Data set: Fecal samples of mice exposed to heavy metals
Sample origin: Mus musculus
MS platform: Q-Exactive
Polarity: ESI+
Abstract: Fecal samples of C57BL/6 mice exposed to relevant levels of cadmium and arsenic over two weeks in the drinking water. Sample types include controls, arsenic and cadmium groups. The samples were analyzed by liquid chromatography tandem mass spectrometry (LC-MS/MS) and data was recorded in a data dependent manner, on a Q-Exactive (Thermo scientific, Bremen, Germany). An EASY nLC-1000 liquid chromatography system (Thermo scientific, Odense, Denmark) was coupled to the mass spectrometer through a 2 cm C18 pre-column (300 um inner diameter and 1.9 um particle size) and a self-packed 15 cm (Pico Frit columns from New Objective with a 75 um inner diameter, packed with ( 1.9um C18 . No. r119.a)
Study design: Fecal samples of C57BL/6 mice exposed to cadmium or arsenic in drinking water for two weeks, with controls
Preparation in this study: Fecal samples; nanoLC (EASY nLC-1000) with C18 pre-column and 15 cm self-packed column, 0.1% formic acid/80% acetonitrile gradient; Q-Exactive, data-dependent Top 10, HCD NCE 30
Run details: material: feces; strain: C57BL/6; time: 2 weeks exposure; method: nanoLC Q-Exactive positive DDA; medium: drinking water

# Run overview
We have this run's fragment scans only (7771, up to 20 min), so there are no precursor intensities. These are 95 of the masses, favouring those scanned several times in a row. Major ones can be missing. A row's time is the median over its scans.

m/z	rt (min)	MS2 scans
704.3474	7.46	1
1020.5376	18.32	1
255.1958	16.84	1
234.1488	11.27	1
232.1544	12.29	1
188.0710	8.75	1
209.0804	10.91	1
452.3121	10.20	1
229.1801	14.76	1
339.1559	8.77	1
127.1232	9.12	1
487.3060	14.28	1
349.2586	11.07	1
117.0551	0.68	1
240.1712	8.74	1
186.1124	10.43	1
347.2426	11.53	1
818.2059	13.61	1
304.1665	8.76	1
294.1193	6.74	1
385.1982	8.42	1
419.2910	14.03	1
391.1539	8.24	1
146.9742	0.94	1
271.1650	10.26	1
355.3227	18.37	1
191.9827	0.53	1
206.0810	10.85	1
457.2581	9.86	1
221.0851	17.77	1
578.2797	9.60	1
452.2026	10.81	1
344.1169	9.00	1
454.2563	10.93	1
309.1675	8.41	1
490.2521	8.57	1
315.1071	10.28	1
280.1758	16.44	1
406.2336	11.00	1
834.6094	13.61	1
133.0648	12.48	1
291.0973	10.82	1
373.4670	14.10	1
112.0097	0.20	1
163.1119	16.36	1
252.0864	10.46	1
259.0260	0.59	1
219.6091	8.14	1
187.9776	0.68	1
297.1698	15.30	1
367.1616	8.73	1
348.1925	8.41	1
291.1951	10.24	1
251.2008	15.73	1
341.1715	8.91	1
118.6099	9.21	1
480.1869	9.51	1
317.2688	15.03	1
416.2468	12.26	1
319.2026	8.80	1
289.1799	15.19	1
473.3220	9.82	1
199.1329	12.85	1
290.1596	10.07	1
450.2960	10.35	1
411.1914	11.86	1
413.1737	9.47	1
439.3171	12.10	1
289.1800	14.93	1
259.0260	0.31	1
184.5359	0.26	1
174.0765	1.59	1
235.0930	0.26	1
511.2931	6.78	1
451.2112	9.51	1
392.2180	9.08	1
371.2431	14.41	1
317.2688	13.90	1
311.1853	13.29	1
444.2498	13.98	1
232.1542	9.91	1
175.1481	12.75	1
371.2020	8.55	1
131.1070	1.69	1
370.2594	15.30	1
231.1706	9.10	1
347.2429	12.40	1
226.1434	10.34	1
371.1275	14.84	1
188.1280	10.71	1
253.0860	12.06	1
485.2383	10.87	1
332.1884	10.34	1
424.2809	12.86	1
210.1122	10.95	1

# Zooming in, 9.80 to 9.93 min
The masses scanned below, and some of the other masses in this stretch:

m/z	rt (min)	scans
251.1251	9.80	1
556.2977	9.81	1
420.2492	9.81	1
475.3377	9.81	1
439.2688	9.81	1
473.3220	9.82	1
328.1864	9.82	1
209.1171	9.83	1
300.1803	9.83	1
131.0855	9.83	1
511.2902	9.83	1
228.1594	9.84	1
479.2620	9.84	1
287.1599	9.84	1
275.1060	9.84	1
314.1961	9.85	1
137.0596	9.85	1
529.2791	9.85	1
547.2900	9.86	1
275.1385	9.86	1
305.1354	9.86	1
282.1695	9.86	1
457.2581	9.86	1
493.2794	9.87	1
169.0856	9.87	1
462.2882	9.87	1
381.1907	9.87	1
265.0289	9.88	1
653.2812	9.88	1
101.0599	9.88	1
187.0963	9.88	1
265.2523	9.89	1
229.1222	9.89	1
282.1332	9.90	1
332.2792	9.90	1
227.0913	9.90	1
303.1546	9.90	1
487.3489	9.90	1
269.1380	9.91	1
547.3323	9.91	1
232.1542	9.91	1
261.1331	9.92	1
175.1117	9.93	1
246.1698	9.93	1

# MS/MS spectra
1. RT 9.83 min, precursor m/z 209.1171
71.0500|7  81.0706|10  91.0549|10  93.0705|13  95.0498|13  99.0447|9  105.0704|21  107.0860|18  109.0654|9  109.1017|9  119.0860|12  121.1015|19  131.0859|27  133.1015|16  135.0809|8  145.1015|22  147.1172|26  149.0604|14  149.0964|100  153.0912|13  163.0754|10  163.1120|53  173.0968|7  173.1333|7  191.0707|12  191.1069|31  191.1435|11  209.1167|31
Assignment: Composition C12H17O3+; not identified further.
Assigned peaks: 71.0500 C4H7O+; 81.0706 C6H9+; 91.0549 C7H7+; 93.0705 C7H9+; 95.0498 C6H7O+; 99.0447 C5H7O2+; 105.0704 C8H9+; 107.0860 C8H11+; 109.0654 C7H9O+; 109.1017 C8H13+; 119.0860 C9H11+ loss of C3H6O3; 121.1015 C9H13+ loss of C3H4O3; 131.0859 C10H11+ loss of C2H6O3; 133.1015 C10H13+ loss of C2H4O3; 135.0809 C9H11O+ loss of C3H6O2; 145.1015 C11H13+ loss of CH2O2 + H2O; 147.1172 C11H15+ loss of CH2O3; 149.0604 C9H9O2+ loss of C3H8O; 149.0964 C10H13O+ loss of C2H4O2; 153.0912 C9H13O2+ loss of C3H4O; 163.0754 C10H11O2+ loss of C2H6O; 163.1120 C11H15O+ loss of CH2O2; 173.0968 C12H13O+ loss of 2 H2O; 191.1069 C12H15O2+ loss of H2O; 209.1167 C12H17O3+ (precursor)

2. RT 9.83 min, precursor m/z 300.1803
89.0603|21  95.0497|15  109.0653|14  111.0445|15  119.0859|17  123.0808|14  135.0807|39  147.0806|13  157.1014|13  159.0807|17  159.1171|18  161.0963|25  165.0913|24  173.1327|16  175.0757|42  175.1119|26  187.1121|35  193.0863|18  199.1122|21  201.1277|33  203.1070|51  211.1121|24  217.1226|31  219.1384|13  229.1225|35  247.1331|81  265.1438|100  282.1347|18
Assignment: Ion C15H26NO5+, likely [M+NH4]+ of C15H22O5; structure open.
Assigned peaks: 89.0603 C4H9O2+; 95.0497 C6H7O+; 109.0653 C7H9O+; 111.0445 C6H7O2+; 119.0859 C9H11+; 123.0808 C8H11O+; 135.0807 C9H11O+; 147.0806 C10H11O+; 157.1014 C12H13+; 159.0807 C11H11O+; 159.1171 C12H15+; 161.0963 C11H13O+; 165.0913 C10H13O2+; 173.1327 C13H17+; 175.1119 C12H15O+; 187.1121 C13H15O+; 199.1122 C14H15O+; 201.1277 C14H17O+; 203.1070 C13H15O2+; 211.1121 C15H15O+; 217.1226 C14H17O2+; 219.1384 C14H19O2+; 229.1225 C15H17O2+; 247.1331 C15H19O3+ loss of 2 H2O + NH3; 265.1438 C15H21O4+ loss of H2O + NH3

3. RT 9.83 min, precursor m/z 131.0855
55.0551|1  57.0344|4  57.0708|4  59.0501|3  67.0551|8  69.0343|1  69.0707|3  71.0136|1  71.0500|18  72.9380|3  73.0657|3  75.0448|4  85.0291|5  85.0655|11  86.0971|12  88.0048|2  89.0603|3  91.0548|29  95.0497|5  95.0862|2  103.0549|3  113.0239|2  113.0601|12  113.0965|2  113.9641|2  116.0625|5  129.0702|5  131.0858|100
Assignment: Mass differences fit C2H4 to 103.0549. Low-mass fragments fit 129.0702 C10H9+, 103.0549 C8H7+, 95.0862 C7H11+, 91.0548 C7H7+, 69.0707 C5H9+, 67.0551 C5H7+, 57.0708 C4H9+. Often a marker: 91.0548 (benzyl or tropylium); isomers are possible.

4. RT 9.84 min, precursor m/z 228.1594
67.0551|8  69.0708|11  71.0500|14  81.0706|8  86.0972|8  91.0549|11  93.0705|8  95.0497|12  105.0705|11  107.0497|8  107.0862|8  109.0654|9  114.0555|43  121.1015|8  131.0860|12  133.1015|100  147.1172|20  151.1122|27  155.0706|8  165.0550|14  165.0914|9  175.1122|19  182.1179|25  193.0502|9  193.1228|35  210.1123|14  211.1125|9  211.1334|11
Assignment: Composition C12H22NO3+; not identified further.
Assigned peaks: 67.0551 C5H7+; 69.0708 C5H9+; 71.0500 C4H7O+; 81.0706 C6H9+; 91.0549 C7H7+; 93.0705 C7H9+; 95.0497 C6H7O+; 105.0705 C8H9+; 107.0497 C7H7O+; 107.0862 C8H11+; 109.0654 C7H9O+; 121.1015 C9H13+; 131.0860 C10H11+; 133.1015 C10H13+; 147.1172 C11H15+; 151.1122 C10H15O+ loss of C2H7NO2; 155.0706 C8H11O3+ loss of C4H11N; 165.0914 C10H13O2+; 175.1122 C12H15O+ loss of 2 H2O + NH3; 182.1179 C10H16NO2+ loss of C2H6O; 193.1228 C12H17O2+ loss of H2O + NH3; 211.1334 C12H19O3+ loss of NH3

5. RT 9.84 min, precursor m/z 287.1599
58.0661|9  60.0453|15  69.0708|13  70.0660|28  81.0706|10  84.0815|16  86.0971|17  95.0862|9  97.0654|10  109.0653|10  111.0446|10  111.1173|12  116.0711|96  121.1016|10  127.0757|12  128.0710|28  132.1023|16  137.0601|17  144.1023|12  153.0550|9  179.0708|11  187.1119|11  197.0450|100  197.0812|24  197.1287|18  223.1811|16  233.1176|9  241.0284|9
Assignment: Tentative composition C13H23N2O5+.
Assigned peaks: 58.0661 C3H8N+; 60.0453 C2H6NO+; 69.0708 C5H9+; 70.0660 C4H8N+; 81.0706 C6H9+; 84.0815 C5H10N+; 86.0971 C5H12N+; 95.0862 C7H11+; 97.0654 C6H9O+; 109.0653 C7H9O+; 111.0446 C6H7O2+; 111.1173 C8H15+; 116.0711 C5H10NO2+; 121.1016 C9H13+; 127.0757 C7H11O2+; 128.0710 C6H10NO2+; 132.1023 C6H14NO2+; 137.0601 C8H9O2+; 144.1023 C7H14NO2+; 153.0550 C8H9O3+; 179.0708 C10H11O3+; 197.0812 C10H13O4+ loss of C3H10N2O; 197.1287 C10H17N2O2+ loss of C3H6O3

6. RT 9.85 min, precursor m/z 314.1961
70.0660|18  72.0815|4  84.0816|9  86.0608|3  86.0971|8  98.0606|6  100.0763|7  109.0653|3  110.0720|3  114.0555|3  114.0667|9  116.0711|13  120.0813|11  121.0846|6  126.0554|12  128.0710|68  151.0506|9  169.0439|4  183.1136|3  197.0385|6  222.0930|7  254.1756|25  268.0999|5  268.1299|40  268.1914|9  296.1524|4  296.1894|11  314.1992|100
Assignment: Ion C16H28NO5+, likely [M+H]+ of C16H27NO5; structure open.
Assigned peaks: 70.0660 C4H8N+; 72.0815 C4H10N+; 84.0816 C5H10N+; 86.0608 C4H8NO+; 86.0971 C5H12N+; 98.0606 C5H8NO+; 100.0763 C5H10NO+; 109.0653 C7H9O+; 114.0555 C5H8NO2+; 116.0711 C5H10NO2+; 120.0813 C8H10N+; 126.0554 C6H8NO2+; 128.0710 C6H10NO2+; 254.1756 C14H24NO3+ loss of C2H4O2; 268.1914 C15H26NO3+ loss of CH2O2; 314.1992 C16H28NO5+ (precursor)

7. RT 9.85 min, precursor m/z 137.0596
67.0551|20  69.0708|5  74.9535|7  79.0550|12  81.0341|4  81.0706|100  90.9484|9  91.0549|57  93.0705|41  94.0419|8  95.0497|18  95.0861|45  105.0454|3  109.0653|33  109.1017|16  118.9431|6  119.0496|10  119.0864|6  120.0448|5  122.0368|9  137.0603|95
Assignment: Composition C8H9O2+; not identified further. May be an in-source fragment.
Assigned peaks: 67.0551 C5H7+ loss of C3H2O2; 79.0550 C6H7+ loss of C2H2O2; 81.0706 C6H9+ loss of C2O2; 91.0549 C7H7+ loss of CH2O2; 93.0705 C7H9+ loss of CO2; 95.0497 C6H7O+ loss of C2H2O; 109.0653 C7H9O+ loss of CO; 119.0496 C8H7O+ loss of H2O; 137.0603 C8H9O2+ (precursor)

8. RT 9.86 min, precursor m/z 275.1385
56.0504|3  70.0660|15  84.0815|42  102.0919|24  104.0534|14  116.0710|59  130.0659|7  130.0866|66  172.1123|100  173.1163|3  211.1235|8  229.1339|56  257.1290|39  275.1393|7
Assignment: Ion C15H19N2O3+, likely [M+H]+ of C15H18N2O3; structure open.
Assigned peaks: 70.0660 C4H8N+; 84.0815 C5H10N+; 102.0919 C5H12NO+; 116.0710 C5H10NO2+; 130.0659 C9H8N+; 130.0866 C6H12NO2+; 172.1123 C12H14N+; 211.1235 C14H15N2+ loss of CH2O2 + H2O; 229.1339 C14H17N2O+ loss of CH2O2; 257.1290 C15H17N2O2+ loss of H2O; 275.1393 C15H19N2O3+ (precursor)
Chance of each structure for C15H18N2O3 [M+H]+: CC(C)C(NCC(=O)c1c[nH]c2ccccc12)C(=O)O (in silico), p=0.12; not listed, p=0.88

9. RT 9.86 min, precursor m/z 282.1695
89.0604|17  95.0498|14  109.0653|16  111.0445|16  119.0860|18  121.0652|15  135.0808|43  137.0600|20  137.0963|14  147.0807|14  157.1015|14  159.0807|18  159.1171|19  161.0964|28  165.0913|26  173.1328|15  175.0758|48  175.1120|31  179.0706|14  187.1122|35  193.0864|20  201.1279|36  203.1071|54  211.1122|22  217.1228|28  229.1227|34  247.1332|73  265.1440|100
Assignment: Ion C15H24NO4+, likely [M+NH4]+ of C15H20O4; structure open. Class: Prenol lipids.
Assigned peaks: 95.0498 C6H7O+; 109.0653 C7H9O+; 111.0445 C6H7O2+; 119.0860 C9H11+; 121.0652 C8H9O+; 135.0808 C9H11O+; 137.0600 C8H9O2+; 137.0963 C9H13O+; 147.0807 C10H11O+; 157.1015 C12H13+; 159.1171 C12H15+; 161.0964 C11H13O+; 165.0913 C10H13O2+; 173.1328 C13H17+; 175.1120 C12H15O+; 179.0706 C10H11O3+; 187.1122 C13H15O+; 193.0864 C11H13O3+ loss of C4H11NO; 201.1279 C14H17O+; 203.1071 C13H15O2+; 211.1122 C15H15O+; 217.1228 C14H17O2+; 229.1227 C15H17O2+ loss of 2 H2O + NH3; 247.1332 C15H19O3+ loss of H2O + NH3; 265.1440 C15H21O4+ loss of NH3

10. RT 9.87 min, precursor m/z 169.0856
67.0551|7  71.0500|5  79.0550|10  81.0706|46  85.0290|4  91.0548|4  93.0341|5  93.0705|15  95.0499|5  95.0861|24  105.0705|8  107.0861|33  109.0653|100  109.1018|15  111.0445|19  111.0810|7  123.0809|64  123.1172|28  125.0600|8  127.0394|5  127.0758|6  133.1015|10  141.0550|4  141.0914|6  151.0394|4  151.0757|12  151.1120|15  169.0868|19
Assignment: Composition C9H13O3+; not identified further. May be an in-source fragment.
Assigned peaks: 67.0551 C5H7+; 71.0500 C4H7O+ loss of C5H6O2; 79.0550 C6H7+ loss of C3H6O3; 81.0706 C6H9+ loss of C3H4O3; 93.0341 C6H5O+ loss of C3H8O2; 93.0705 C7H9+ loss of C2H4O3; 95.0499 C6H7O+ loss of C3H6O2; 95.0861 C7H11+ loss of C2H2O3; 105.0705 C8H9+ loss of CH2O2 + H2O; 107.0861 C8H11+ loss of CH2O3; 109.0653 C7H9O+ loss of C2H4O2; 111.0445 C6H7O2+ loss of C3H6O; 111.0810 C7H11O+ loss of C2H2O2; 123.0809 C8H11O+ loss of CH2O2; 125.0600 C7H9O2+ loss of C2H4O; 127.0394 C6H7O3+ loss of C3H6; 127.0758 C7H11O2+ loss of C2H2O; 141.0550 C7H9O3+ loss of C2H4; 141.0914 C8H13O2+ loss of CO; 151.0757 C9H11O2+ loss of H2O; 169.0868 C9H13O3+ (precursor)

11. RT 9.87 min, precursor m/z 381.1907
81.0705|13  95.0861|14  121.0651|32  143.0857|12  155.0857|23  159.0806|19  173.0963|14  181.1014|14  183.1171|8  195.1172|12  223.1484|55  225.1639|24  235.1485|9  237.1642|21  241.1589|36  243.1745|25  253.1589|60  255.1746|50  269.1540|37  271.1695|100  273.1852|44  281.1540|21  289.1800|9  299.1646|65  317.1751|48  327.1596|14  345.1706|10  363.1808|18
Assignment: Ion C20H29O7+, likely [M+H]+ of C20H28O7; structure open.
Assigned peaks: 81.0705 C6H9+; 95.0861 C7H11+; 121.0651 C8H9O+; 143.0857 C11H11+; 155.0857 C12H11+; 159.0806 C11H11O+; 173.0963 C12H13O+; 181.1014 C14H13+; 183.1171 C14H15+; 195.1172 C15H15+; 223.1484 C17H19+; 225.1639 C17H21+; 235.1485 C18H19+; 237.1642 C18H21+; 241.1589 C17H21O+; 243.1745 C17H23O+; 253.1589 C18H21O+; 255.1746 C18H23O+; 269.1540 C18H21O2+; 271.1695 C18H23O2+; 273.1852 C18H25O2+; 281.1540 C19H21O2+; 289.1800 C18H25O3+ loss of C2H4O4; 299.1646 C19H23O3+; 317.1751 C19H25O4+ loss of CH2O2 + H2O; 327.1596 C20H23O4+ loss of 3 H2O; 345.1706 C20H25O5+ loss of 2 H2O; 363.1808 C20H27O6+ loss of H2O

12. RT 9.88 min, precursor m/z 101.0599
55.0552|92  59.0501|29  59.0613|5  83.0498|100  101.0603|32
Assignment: Composition C5H9O2+; not identified further. Class: Lactones.
Assigned peaks: 55.0552 C4H7+ loss of CH2O2; 59.0501 C3H7O+ loss of C2H2O; 83.0498 C5H7O+ loss of H2O; 101.0603 C5H9O2+ (precursor)

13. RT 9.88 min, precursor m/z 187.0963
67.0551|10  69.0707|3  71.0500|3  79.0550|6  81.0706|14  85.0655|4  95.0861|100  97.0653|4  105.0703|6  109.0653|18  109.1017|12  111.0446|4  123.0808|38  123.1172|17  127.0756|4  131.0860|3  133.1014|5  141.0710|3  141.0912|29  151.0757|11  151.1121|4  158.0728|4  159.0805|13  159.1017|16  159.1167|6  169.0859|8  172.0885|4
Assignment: Ion C9H15O4+, likely [M+H]+ of C9H14O4; structure open.
Assigned peaks: 67.0551 C5H7+; 79.0550 C6H7+; 81.0706 C6H9+; 85.0655 C5H9O+; 95.0861 C7H11+ loss of C2H4O4; 105.0703 C8H9+; 109.0653 C7H9O+ loss of C2H6O3; 109.1017 C8H13+ loss of CH2O4; 123.0808 C8H11O+ loss of CH2O2 + H2O; 141.0912 C8H13O2+ loss of CH2O2; 151.0757 C9H11O2+ loss of 2 H2O; 159.1017 C8H15O3+ loss of CO; 169.0859 C9H13O3+ loss of H2O

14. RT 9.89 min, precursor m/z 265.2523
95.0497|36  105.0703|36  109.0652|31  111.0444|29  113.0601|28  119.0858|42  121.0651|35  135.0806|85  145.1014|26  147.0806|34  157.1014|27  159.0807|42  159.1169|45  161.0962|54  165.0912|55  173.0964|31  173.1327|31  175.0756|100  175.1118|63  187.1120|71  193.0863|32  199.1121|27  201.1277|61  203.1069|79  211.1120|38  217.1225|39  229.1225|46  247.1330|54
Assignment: Low-mass fragments fit 95.0497 C6H7O+.

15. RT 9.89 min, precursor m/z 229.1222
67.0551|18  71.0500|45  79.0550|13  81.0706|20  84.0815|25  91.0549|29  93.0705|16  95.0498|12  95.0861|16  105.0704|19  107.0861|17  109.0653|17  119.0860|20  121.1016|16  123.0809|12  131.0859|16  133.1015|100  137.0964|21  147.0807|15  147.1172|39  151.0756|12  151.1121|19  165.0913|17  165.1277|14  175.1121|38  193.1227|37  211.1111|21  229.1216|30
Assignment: Elutes with scan 9, and together they fit one molecule, C15H20O4, as [M+NH4]+ there and [M+H-2H2O]+ here. That would make the ion C15H17O2+.
Assigned peaks: 67.0551 C5H7+; 71.0500 C4H7O+; 79.0550 C6H7+; 81.0706 C6H9+; 91.0549 C7H7+; 93.0705 C7H9+; 95.0498 C6H7O+; 95.0861 C7H11+; 105.0704 C8H9+; 107.0861 C8H11+; 109.0653 C7H9O+; 119.0860 C9H11+; 121.1016 C9H13+; 123.0809 C8H11O+; 131.0859 C10H11+ loss of C5H6O2; 133.1015 C10H13+ loss of C5H4O2; 137.0964 C9H13O+ loss of C6H4O; 147.0807 C10H11O+ loss of C5H6O; 147.1172 C11H15+ loss of C4H2O2; 151.0756 C9H11O2+ loss of C6H6; 165.0913 C10H13O2+ loss of C5H4; 175.1121 C12H15O+ loss of C3H2O; 229.1216 C15H17O2+ (precursor)

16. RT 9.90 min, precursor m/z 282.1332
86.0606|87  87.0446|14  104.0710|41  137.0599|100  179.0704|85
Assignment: Ion C14H20NO5+, likely [M+H]+ of C14H19NO5; structure open.
Assigned peaks: 86.0606 C4H8NO+; 87.0446 C4H7O2+; 104.0710 C4H10NO2+; 137.0599 C8H9O2+; 179.0704 C10H11O3+
Chance of each structure for C14H19NO5 [M+H]+: COc1cc(CCC(=O)NCCCC(=O)O)ccc1O, p=0.48; not listed, p=0.52

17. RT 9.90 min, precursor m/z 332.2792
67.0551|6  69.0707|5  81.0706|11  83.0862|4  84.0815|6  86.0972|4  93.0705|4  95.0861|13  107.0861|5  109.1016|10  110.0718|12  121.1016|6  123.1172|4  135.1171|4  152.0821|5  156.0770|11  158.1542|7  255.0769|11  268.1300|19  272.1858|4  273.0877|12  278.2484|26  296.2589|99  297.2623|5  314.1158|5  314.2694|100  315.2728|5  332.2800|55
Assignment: Ion C18H38NO4+, likely [M+H]+ of C18H37NO4; structure open.
Assigned peaks: 67.0551 C5H7+; 69.0707 C5H9+; 81.0706 C6H9+; 83.0862 C6H11+; 84.0815 C5H10N+; 86.0972 C5H12N+; 93.0705 C7H9+; 95.0861 C7H11+; 107.0861 C8H11+; 109.1016 C8H13+; 121.1016 C9H13+; 123.1172 C9H15+; 135.1171 C10H15+; 158.1542 C9H20NO+; 278.2484 C18H32NO+ loss of 3 H2O; 296.2589 C18H34NO2+ loss of 2 H2O; 314.2694 C18H36NO3+ loss of H2O; 332.2800 C18H38NO4+ (precursor)

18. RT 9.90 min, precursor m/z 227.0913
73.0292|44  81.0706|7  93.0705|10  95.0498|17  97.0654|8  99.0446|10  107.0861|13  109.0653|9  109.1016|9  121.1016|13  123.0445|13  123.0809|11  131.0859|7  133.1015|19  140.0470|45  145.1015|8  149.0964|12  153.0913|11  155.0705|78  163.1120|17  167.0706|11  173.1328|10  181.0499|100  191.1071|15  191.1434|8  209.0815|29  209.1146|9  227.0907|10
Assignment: Ion C11H15O5+, likely [M+H]+ of C11H14O5; structure open.
Assigned peaks: 73.0292 C3H5O2+; 81.0706 C6H9+; 93.0705 C7H9+; 95.0498 C6H7O+; 97.0654 C6H9O+; 99.0446 C5H7O2+; 107.0861 C8H11+; 109.0653 C7H9O+; 109.1016 C8H13+; 121.1016 C9H13+; 123.0445 C7H7O2+; 123.0809 C8H11O+; 131.0859 C10H11+ loss of CH4O5; 140.0470 C7H8O3+•; 149.0964 C10H13O+ loss of CH2O4; 153.0913 C9H13O2+ loss of C2H2O3; 155.0705 C8H11O3+ loss of C3H4O2; 167.0706 C9H11O3+ loss of C2H4O2; 181.0499 C9H9O4+ loss of C2H6O; 209.0815 C11H13O4+ loss of H2O; 227.0907 C11H15O5+ (precursor)
Chance of each structure for C11H14O5 [M+H]+: COc1cc(C(=O)CCO)cc(OC)c1O, p=0.44; COc1cc(C(=O)CCO)cc(CO)c1O, p=0.03; not listed, p=0.53

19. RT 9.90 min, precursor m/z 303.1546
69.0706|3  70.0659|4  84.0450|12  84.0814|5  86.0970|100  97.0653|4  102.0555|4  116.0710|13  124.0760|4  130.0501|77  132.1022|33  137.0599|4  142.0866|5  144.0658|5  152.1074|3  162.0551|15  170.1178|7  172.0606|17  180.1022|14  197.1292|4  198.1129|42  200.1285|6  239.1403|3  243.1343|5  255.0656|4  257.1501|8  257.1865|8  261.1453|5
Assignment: Ion C13H23N2O6+, likely [M+H]+ of C13H22N2O6; structure open. Class: Carboxylic acids and derivatives.
Assigned peaks: 70.0659 C4H8N+; 84.0450 C4H6NO+; 84.0814 C5H10N+; 86.0970 C5H12N+; 102.0555 C4H8NO2+; 116.0710 C5H10NO2+; 124.0760 C7H10NO+; 130.0501 C5H8NO3+; 132.1022 C6H14NO2+; 142.0866 C7H12NO2+; 144.0658 C6H10NO3+; 162.0551 C9H8NO2+; 170.1178 C9H16NO2+; 172.0606 C7H10NO4+; 180.1022 C10H14NO2+; 197.1292 C10H17N2O2+; 198.1129 C10H16NO3+; 200.1285 C10H18NO3+; 243.1343 C11H19N2O4+ loss of C2H4O2; 257.1501 C12H21N2O4+ loss of CH2O2; 261.1453 C11H21N2O5+ loss of C2H2O
Chance of each structure for C13H22N2O6 [M+H]+: CC(=O)NC(CCC(=O)NC(CC(C)C)C(=O)O)C(=O)O (in silico), p=0.19; not listed, p=0.81

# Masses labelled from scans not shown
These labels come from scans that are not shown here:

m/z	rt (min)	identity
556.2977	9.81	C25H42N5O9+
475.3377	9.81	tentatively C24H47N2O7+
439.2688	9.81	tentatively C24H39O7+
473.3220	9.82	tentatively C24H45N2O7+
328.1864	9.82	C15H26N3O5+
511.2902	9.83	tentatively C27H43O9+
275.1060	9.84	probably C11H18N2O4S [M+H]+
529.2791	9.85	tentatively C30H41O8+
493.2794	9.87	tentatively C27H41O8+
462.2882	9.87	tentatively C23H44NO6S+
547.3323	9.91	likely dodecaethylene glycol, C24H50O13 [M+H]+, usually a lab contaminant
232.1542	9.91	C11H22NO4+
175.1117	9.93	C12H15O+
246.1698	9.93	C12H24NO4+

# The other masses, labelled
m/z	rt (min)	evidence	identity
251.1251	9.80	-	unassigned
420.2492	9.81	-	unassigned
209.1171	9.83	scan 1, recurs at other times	C12H17O3+ (perhaps background, or a peak's tail)
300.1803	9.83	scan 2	probably C15H22O5 [M+NH4]+
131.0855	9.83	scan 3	unassigned
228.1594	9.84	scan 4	C12H22NO3+
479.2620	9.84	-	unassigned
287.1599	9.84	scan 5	tentatively C13H23N2O5+
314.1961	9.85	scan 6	probably C16H27NO5 [M+H]+
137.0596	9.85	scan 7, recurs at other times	C8H9O2+ (perhaps background, or a peak's tail)
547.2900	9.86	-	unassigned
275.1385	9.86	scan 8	probably C15H18N2O3 [M+H]+
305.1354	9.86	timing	probably [M+Na]+ of the molecule that gives 300.1803 (C15H22O5)
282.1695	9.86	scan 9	probably C15H20O4 [M+NH4]+
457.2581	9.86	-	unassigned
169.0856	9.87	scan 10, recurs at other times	C9H13O3+ (perhaps background, or a peak's tail)
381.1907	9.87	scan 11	probably C20H28O7 [M+H]+
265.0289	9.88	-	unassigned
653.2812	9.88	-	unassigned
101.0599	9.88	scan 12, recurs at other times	C5H9O2+ (perhaps background, or a peak's tail)
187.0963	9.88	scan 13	probably C9H14O4 [M+H]+
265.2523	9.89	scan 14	unassigned
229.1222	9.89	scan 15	C15H17O2+
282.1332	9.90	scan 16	probably C14H19NO5 [M+H]+
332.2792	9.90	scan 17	probably C18H37NO4 [M+H]+
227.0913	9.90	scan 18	probably C11H14O5 [M+H]+
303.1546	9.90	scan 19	probably C13H22N2O6 [M+H]+
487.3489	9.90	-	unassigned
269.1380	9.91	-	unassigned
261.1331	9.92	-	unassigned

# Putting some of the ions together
- At 9.83 min, 2 masses probably come from one molecule, C15H22O5: 300.1803 [M+NH4]+ and 305.1354 [M+Na]+.